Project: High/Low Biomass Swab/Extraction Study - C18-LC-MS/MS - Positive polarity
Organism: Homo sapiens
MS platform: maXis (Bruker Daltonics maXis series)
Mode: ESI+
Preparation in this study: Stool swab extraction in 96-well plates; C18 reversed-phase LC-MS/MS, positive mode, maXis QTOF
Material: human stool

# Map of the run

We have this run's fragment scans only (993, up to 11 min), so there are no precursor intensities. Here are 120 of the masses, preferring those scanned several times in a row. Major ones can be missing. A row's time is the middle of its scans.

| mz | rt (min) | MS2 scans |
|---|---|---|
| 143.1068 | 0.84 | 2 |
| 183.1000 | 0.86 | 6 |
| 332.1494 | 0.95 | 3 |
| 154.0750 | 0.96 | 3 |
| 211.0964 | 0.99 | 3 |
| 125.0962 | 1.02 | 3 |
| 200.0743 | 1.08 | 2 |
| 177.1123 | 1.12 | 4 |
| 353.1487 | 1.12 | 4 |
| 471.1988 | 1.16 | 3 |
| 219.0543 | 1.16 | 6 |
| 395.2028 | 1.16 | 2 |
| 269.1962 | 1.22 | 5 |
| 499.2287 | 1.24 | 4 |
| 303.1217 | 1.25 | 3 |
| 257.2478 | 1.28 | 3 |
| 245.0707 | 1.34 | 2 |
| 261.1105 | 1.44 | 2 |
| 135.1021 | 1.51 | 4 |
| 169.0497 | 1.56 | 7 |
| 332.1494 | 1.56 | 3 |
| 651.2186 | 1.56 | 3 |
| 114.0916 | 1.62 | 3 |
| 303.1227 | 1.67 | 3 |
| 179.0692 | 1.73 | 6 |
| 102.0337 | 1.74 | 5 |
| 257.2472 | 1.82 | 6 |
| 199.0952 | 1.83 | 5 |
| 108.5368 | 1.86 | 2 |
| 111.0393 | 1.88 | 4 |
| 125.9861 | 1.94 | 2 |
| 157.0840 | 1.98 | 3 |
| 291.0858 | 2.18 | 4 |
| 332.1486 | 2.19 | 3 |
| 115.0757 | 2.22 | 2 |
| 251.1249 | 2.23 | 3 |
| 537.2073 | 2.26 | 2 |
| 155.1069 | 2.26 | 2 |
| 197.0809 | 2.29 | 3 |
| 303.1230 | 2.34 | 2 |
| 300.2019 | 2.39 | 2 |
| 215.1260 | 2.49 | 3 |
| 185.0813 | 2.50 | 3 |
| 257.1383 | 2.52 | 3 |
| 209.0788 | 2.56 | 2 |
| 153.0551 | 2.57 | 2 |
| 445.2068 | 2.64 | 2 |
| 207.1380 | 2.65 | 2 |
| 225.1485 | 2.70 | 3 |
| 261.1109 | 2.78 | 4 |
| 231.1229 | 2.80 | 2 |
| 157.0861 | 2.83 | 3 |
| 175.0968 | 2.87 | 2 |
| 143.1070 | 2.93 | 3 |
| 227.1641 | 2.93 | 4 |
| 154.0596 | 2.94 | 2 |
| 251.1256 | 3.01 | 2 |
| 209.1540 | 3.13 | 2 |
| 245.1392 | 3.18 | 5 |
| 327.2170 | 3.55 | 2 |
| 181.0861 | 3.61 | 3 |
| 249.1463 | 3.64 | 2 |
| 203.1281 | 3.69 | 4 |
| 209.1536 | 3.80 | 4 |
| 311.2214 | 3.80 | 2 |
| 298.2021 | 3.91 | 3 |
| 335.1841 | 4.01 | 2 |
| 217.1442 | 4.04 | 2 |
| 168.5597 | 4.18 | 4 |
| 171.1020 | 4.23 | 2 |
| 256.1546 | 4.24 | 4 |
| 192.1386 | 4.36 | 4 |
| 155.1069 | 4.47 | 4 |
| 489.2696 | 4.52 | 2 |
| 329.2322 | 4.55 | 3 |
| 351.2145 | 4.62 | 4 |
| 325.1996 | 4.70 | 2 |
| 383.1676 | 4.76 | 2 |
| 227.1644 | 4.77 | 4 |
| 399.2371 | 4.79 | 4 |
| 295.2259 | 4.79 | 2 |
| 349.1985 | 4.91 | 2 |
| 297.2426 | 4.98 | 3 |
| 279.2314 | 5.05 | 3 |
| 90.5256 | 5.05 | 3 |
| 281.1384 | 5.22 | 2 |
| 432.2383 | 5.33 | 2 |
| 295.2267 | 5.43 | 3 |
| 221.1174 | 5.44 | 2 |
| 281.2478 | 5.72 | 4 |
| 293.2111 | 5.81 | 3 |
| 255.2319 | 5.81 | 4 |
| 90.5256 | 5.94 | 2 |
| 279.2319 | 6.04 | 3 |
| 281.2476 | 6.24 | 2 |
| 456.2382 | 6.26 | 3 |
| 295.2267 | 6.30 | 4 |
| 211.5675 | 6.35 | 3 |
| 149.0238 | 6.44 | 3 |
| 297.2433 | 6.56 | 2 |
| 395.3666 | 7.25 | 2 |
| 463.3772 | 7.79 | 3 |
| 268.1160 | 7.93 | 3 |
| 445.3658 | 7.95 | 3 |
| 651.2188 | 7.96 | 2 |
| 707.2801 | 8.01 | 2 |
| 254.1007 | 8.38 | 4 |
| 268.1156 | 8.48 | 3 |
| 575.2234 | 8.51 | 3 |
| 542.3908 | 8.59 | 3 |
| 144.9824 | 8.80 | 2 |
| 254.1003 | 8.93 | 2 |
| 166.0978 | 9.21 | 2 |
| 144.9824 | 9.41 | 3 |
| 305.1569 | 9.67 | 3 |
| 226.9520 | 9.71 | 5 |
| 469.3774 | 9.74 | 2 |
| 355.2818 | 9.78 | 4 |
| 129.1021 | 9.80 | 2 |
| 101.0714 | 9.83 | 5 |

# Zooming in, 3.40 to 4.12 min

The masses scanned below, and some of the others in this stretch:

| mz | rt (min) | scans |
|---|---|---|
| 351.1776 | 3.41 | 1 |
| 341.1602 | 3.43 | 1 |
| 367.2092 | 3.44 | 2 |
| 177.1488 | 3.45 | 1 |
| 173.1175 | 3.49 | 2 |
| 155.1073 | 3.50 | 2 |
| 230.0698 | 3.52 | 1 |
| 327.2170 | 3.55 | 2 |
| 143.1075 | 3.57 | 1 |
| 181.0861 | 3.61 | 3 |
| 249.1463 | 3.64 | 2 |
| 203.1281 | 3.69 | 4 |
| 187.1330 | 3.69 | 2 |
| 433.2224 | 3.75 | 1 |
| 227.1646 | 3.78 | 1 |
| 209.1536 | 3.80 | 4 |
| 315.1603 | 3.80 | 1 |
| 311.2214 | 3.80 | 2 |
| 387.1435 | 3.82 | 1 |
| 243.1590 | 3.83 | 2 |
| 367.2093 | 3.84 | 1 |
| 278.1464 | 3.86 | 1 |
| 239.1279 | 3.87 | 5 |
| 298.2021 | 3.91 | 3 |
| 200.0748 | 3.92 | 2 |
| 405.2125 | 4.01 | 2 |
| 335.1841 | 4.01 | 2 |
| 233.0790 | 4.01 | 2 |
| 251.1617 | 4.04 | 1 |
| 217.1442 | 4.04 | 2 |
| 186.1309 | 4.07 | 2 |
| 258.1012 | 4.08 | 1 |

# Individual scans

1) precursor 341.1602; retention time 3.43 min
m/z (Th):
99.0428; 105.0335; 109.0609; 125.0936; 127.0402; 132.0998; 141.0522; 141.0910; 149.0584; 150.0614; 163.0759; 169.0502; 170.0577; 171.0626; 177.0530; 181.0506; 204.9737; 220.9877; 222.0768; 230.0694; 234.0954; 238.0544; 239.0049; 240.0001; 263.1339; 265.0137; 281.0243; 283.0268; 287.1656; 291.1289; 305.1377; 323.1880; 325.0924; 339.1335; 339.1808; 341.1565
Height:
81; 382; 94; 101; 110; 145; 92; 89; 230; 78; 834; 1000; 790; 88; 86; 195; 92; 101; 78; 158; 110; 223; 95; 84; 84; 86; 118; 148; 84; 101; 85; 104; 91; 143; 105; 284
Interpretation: C17H25O7+; most likely C17H24O7 as [M+H]+. No structure assigned. A better scan would help confirm this. Estimated probability 0.72.
Assigned peaks: 99.0428: C5H7O2+ | 105.0335: C7H5O+ | 127.0402: C6H7O3+ | 141.0910: C8H13O2+ | 149.0584: C9H9O2+ | 163.0759: C10H11O2+ | 169.0502: C8H9O4+ | 181.0506: C9H9O4+ | 305.1377: C17H21O5+ (loss of 2 H2O) | 341.1565: C17H25O7+ (precursor)

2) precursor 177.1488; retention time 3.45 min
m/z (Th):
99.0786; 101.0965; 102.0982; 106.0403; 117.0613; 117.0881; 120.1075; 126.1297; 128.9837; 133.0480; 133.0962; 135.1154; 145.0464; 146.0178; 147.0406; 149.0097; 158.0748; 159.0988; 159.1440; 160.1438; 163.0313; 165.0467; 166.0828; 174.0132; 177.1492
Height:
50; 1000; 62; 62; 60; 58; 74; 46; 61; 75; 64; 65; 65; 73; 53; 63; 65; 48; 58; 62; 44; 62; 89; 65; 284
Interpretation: Tentative composition C9H21O3+. Estimated probability 0.56.
Assigned peaks: 101.0965: C6H13O+ (loss of C3H8O2) | 177.1492: C9H21O3+ (precursor)
Chance of each structure for C9H20O3 [M+H]+: CCCOCCCOC(C)CO (in silico): 0.05 | 2-(3-propan-2-yloxypropoxy)propan-1-ol, CC(C)OCCCOC(C)CO: 0.04 | 1-(1-propoxypropan-2-yloxy)propan-2-ol, CCCOCC(C)OCC(C)O: 0.04 | none of these: 0.87

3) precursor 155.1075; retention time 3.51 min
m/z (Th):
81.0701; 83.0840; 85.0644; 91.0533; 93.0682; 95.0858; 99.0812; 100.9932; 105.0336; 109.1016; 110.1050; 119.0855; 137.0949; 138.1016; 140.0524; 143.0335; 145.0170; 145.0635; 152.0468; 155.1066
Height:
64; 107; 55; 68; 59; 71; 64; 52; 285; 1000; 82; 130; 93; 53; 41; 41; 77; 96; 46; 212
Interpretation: Composition C9H15O2+; not identified further. Estimated probability 0.99.
Assigned peaks: 81.0701: C6H9+ (loss of C3H6O2) | 85.0644: C5H9O+ (loss of C4H6O) | 91.0533: C7H7+ | 95.0858: C7H11+ (loss of C2H4O2) | 99.0812: C6H11O+ (loss of C3H4O) | 109.1016: C8H13+ (loss of CH2O2) | 119.0855: C9H11+ (loss of 2 H2O) | 137.0949: C9H13O+ (loss of H2O) | 155.1066: C9H15O2+ (precursor)

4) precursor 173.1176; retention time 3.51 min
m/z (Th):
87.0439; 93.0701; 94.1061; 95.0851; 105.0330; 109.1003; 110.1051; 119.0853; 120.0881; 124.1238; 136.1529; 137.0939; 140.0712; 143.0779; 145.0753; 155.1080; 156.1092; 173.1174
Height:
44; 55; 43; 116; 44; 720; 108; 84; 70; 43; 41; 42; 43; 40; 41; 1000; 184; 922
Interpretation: C9H17O3+; most likely C9H16O3 as [M+H]+. No structure assigned. Estimated probability 0.91.
Assigned peaks: 87.0439: C4H7O2+ (loss of C5H10O) | 93.0701: C7H9+ | 95.0851: C7H11+ (loss of C2H6O3) | 109.1003: C8H13+ (loss of CH2O2 + H2O) | 119.0853: C9H11+ (loss of 3 H2O) | 155.1080: C9H15O2+ (loss of H2O) | 173.1174: C9H17O3+ (precursor)

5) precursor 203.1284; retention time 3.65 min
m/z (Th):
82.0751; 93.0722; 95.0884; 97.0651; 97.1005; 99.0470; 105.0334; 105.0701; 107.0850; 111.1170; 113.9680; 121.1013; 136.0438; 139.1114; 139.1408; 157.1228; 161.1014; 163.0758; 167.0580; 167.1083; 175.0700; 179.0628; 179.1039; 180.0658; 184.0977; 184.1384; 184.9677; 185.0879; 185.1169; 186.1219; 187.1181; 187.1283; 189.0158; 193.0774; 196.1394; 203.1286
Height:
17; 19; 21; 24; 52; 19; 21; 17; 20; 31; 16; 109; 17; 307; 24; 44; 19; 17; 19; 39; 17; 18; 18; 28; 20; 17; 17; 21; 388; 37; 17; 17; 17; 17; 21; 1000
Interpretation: Composition C10H19O4+; not identified further. Estimated probability 1.00. Class: Fatty Acyls.
Assigned peaks: 97.0651: C6H9O+ | 97.1005: C7H13+ | 105.0334: C7H5O+ | 105.0701: C8H9+ | 107.0850: C8H11+ | 111.1170: C8H15+ (loss of C2H4O4) | 121.1013: C9H13+ | 139.1114: C9H15O+ (loss of CH2O2 + H2O) | 157.1228: C9H17O2+ (loss of CH2O2) | 167.1083: C10H15O2+ (loss of 2 H2O) | 185.1169: C10H17O3+ (loss of H2O) | 203.1286: C10H19O4+ (precursor)

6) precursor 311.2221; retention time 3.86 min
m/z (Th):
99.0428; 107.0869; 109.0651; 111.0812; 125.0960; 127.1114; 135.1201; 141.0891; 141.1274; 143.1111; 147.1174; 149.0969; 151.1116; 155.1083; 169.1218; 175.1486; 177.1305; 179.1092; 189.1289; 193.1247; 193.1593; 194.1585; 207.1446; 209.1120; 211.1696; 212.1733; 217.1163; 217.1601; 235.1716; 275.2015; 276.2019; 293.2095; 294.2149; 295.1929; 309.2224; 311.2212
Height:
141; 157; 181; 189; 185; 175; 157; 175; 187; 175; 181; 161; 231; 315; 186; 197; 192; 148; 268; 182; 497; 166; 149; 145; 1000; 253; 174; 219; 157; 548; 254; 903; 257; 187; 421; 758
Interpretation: Composition C18H31O4+; not identified further. Estimated probability 0.99.
Assigned peaks: 99.0428: C5H7O2+ | 107.0869: C8H11+ | 109.0651: C7H9O+ | 111.0812: C7H11O+ | 125.0960: C8H13O+ | 127.1114: C8H15O+ | 141.1274: C9H17O+ | 147.1174: C11H15+ | 149.0969: C10H13O+ | 151.1116: C10H15O+ | 155.1083: C9H15O2+ | 169.1218: C10H17O2+ | 175.1486: C13H19+ | 193.1593: C13H21O+ | 211.1696: C13H23O2+ | 217.1601: C15H21O+ | 235.1716: C15H23O2+ (loss of C3H8O2) | 275.2015: C18H27O2+ (loss of 2 H2O) | 293.2095: C18H29O3+ (loss of H2O) | 295.1929: C17H27O4+ (loss of CH4) | 311.2212: C18H31O4+ (precursor)

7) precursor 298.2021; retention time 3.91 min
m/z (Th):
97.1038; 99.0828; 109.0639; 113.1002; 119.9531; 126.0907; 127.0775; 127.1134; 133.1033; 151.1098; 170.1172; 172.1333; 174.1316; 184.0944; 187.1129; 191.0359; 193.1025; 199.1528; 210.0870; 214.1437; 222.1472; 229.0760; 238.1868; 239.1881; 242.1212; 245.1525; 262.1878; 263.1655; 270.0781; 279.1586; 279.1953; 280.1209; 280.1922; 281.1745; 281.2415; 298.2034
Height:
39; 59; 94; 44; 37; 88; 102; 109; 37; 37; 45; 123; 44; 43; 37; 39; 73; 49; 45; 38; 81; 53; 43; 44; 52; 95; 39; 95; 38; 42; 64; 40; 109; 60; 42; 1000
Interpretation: Composition C16H28NO4+; not identified further.

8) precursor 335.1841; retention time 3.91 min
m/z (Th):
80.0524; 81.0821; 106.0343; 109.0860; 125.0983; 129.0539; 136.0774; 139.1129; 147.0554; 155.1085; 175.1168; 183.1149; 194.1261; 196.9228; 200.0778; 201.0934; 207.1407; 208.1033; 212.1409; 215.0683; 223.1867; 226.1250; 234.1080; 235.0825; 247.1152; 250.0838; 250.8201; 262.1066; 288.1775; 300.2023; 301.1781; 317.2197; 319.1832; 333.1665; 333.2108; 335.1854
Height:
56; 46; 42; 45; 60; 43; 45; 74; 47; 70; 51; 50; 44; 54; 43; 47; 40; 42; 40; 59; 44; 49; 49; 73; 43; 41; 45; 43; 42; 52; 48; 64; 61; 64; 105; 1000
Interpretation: Tentative composition C17H28NaO5+. This ion alone may not settle the call.

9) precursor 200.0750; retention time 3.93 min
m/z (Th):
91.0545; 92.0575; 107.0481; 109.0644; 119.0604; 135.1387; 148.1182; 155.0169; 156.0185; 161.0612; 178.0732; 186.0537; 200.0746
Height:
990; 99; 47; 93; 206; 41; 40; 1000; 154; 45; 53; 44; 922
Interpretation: Composition C9H14NO2S+; not identified further. Estimated probability 1.00.
Assigned peaks: 91.0545: C7H7+ | 107.0481: C7H7O+ (loss of C2H7NOS) | 109.0644: C7H9O+ (loss of C2H5NOS) | 155.0169: C7H7O2S+ (loss of C2H7N) | 200.0746: C9H14NO2S+ (precursor)

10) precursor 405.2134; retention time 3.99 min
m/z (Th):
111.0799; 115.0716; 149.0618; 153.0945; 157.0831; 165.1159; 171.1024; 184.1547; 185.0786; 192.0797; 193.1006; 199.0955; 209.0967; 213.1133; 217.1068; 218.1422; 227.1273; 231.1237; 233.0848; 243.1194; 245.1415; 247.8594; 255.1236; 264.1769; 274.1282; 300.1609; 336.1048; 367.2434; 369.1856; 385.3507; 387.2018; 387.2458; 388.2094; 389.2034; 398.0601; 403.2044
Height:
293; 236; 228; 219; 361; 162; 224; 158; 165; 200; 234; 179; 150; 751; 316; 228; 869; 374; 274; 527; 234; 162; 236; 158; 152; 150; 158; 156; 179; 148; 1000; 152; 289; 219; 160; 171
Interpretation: Tentative composition C19H33O9+.
Assigned peaks: 111.0799: C7H11O+ | 171.1024: C9H15O3+ | 193.1006: C15H13+ | 199.0955: C10H15O4+ | 209.0967: C15H13O+ | 213.1133: C11H17O4+ | 217.1068: C10H17O5+ | 227.1273: C12H19O4+ | 231.1237: C11H19O5+ | 255.1236: C13H19O5+ | 387.2018: C19H31O8+ (loss of H2O)

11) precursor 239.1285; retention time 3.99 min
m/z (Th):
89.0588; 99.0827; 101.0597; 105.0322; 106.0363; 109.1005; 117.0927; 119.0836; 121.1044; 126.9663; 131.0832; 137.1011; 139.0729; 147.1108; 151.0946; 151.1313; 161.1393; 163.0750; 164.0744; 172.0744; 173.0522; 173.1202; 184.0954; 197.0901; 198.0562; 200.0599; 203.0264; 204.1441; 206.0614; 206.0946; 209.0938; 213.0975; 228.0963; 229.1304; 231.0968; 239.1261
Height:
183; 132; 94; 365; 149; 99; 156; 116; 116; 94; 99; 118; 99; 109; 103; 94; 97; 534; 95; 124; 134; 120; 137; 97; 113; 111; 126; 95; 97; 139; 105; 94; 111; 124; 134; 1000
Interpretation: Tentative composition C13H19O4+.

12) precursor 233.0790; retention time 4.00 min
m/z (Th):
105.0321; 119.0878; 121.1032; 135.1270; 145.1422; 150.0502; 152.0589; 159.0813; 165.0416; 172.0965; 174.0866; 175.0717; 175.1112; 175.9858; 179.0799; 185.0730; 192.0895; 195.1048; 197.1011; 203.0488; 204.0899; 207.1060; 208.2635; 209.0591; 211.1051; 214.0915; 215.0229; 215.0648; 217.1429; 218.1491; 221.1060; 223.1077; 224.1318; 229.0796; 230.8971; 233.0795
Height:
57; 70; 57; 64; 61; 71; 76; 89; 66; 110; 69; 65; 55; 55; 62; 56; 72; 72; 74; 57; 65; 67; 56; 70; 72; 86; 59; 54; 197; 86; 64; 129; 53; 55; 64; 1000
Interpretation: Tentative composition C11H14NaO4+. This ion alone may not settle the call.

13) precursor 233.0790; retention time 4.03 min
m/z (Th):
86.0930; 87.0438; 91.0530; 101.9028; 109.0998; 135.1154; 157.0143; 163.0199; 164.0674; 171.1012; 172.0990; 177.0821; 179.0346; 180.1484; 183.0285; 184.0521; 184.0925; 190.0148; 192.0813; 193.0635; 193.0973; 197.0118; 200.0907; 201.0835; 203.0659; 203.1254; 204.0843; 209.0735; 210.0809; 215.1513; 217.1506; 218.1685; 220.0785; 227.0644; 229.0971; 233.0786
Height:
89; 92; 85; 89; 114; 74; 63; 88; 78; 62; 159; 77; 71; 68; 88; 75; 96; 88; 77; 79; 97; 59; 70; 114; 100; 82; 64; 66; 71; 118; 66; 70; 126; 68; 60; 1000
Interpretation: Tentative composition C11H14NaO4+. This ion alone may not settle the call.

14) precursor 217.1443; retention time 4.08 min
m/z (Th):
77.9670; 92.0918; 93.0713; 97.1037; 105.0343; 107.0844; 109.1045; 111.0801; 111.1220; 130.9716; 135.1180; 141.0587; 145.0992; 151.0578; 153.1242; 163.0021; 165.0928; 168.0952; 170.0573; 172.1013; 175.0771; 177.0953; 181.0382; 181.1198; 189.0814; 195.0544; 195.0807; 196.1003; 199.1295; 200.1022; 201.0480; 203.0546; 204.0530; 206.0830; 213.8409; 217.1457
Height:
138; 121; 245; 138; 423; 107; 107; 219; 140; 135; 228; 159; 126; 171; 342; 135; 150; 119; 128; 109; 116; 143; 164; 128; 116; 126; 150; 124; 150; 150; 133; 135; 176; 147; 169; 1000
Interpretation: Tentative composition C11H21O4+. Much of the strong signal is not assigned to this ion.

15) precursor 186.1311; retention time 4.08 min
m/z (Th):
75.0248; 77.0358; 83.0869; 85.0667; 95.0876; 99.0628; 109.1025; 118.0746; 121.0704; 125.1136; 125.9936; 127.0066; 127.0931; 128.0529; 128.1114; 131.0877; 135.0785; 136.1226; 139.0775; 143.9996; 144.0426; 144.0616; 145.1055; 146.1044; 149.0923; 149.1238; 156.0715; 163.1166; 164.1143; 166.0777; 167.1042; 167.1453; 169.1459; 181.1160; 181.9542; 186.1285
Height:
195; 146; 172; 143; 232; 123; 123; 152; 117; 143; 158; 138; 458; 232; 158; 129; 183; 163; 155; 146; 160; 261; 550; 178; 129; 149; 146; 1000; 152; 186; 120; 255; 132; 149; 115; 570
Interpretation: By mass alone: 109.1025 C8H13+, 83.0869 C6H11+. No formula scored well. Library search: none.

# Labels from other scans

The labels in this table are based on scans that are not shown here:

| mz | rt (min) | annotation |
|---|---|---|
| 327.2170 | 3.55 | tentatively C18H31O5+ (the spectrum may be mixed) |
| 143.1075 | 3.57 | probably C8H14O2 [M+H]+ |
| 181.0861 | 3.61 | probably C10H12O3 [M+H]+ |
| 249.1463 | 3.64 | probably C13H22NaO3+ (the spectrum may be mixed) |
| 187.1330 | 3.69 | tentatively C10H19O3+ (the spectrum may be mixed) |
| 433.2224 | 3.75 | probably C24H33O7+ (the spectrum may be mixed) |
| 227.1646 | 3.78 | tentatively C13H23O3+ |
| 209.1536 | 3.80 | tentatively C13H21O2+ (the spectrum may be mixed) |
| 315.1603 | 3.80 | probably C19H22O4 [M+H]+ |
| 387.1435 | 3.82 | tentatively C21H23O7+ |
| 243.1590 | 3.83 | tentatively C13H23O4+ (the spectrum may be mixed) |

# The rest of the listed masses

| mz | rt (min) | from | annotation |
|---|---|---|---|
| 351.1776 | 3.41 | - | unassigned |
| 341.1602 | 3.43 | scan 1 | probably C17H24O7 [M+H]+ |
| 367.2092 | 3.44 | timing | probably [2M+Na]+ of the molecule that gives 173.1175 (C9H16O3) |
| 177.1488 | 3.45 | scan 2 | tentatively C9H21O3+ |
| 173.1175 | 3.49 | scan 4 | probably C9H16O3 [M+H]+ |
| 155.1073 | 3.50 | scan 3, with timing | probably [M+H-H2O]+ of the molecule that gives 173.1175 (C9H16O3) |
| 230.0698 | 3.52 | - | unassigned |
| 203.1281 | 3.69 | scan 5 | C10H19O4+ |
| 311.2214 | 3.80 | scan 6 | C18H31O4+ |
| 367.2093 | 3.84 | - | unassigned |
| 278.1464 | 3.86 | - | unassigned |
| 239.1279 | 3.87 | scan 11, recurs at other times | tentatively C13H19O4+ (perhaps background, or a peak's tail) |
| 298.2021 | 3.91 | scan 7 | probably C16H28NO4+ |
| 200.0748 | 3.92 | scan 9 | C9H14NO2S+ |
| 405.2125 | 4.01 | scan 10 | tentatively C19H33O9+ |
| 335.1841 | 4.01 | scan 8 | tentatively C17H28NaO5+ |
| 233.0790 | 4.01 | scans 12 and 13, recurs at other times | tentatively C11H14NaO4+ (perhaps background, or a peak's tail) |
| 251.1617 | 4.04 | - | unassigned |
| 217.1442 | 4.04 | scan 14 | tentatively C11H21O4+ (the spectrum may be mixed) |
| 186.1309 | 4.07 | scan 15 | unassigned |
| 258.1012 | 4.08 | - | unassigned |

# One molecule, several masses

- At 3.49 min, 3 masses probably come from one molecule, C9H16O3: 173.1175 [M+H]+, 155.1073 [M+H-H2O]+ and 367.2092 [2M+Na]+.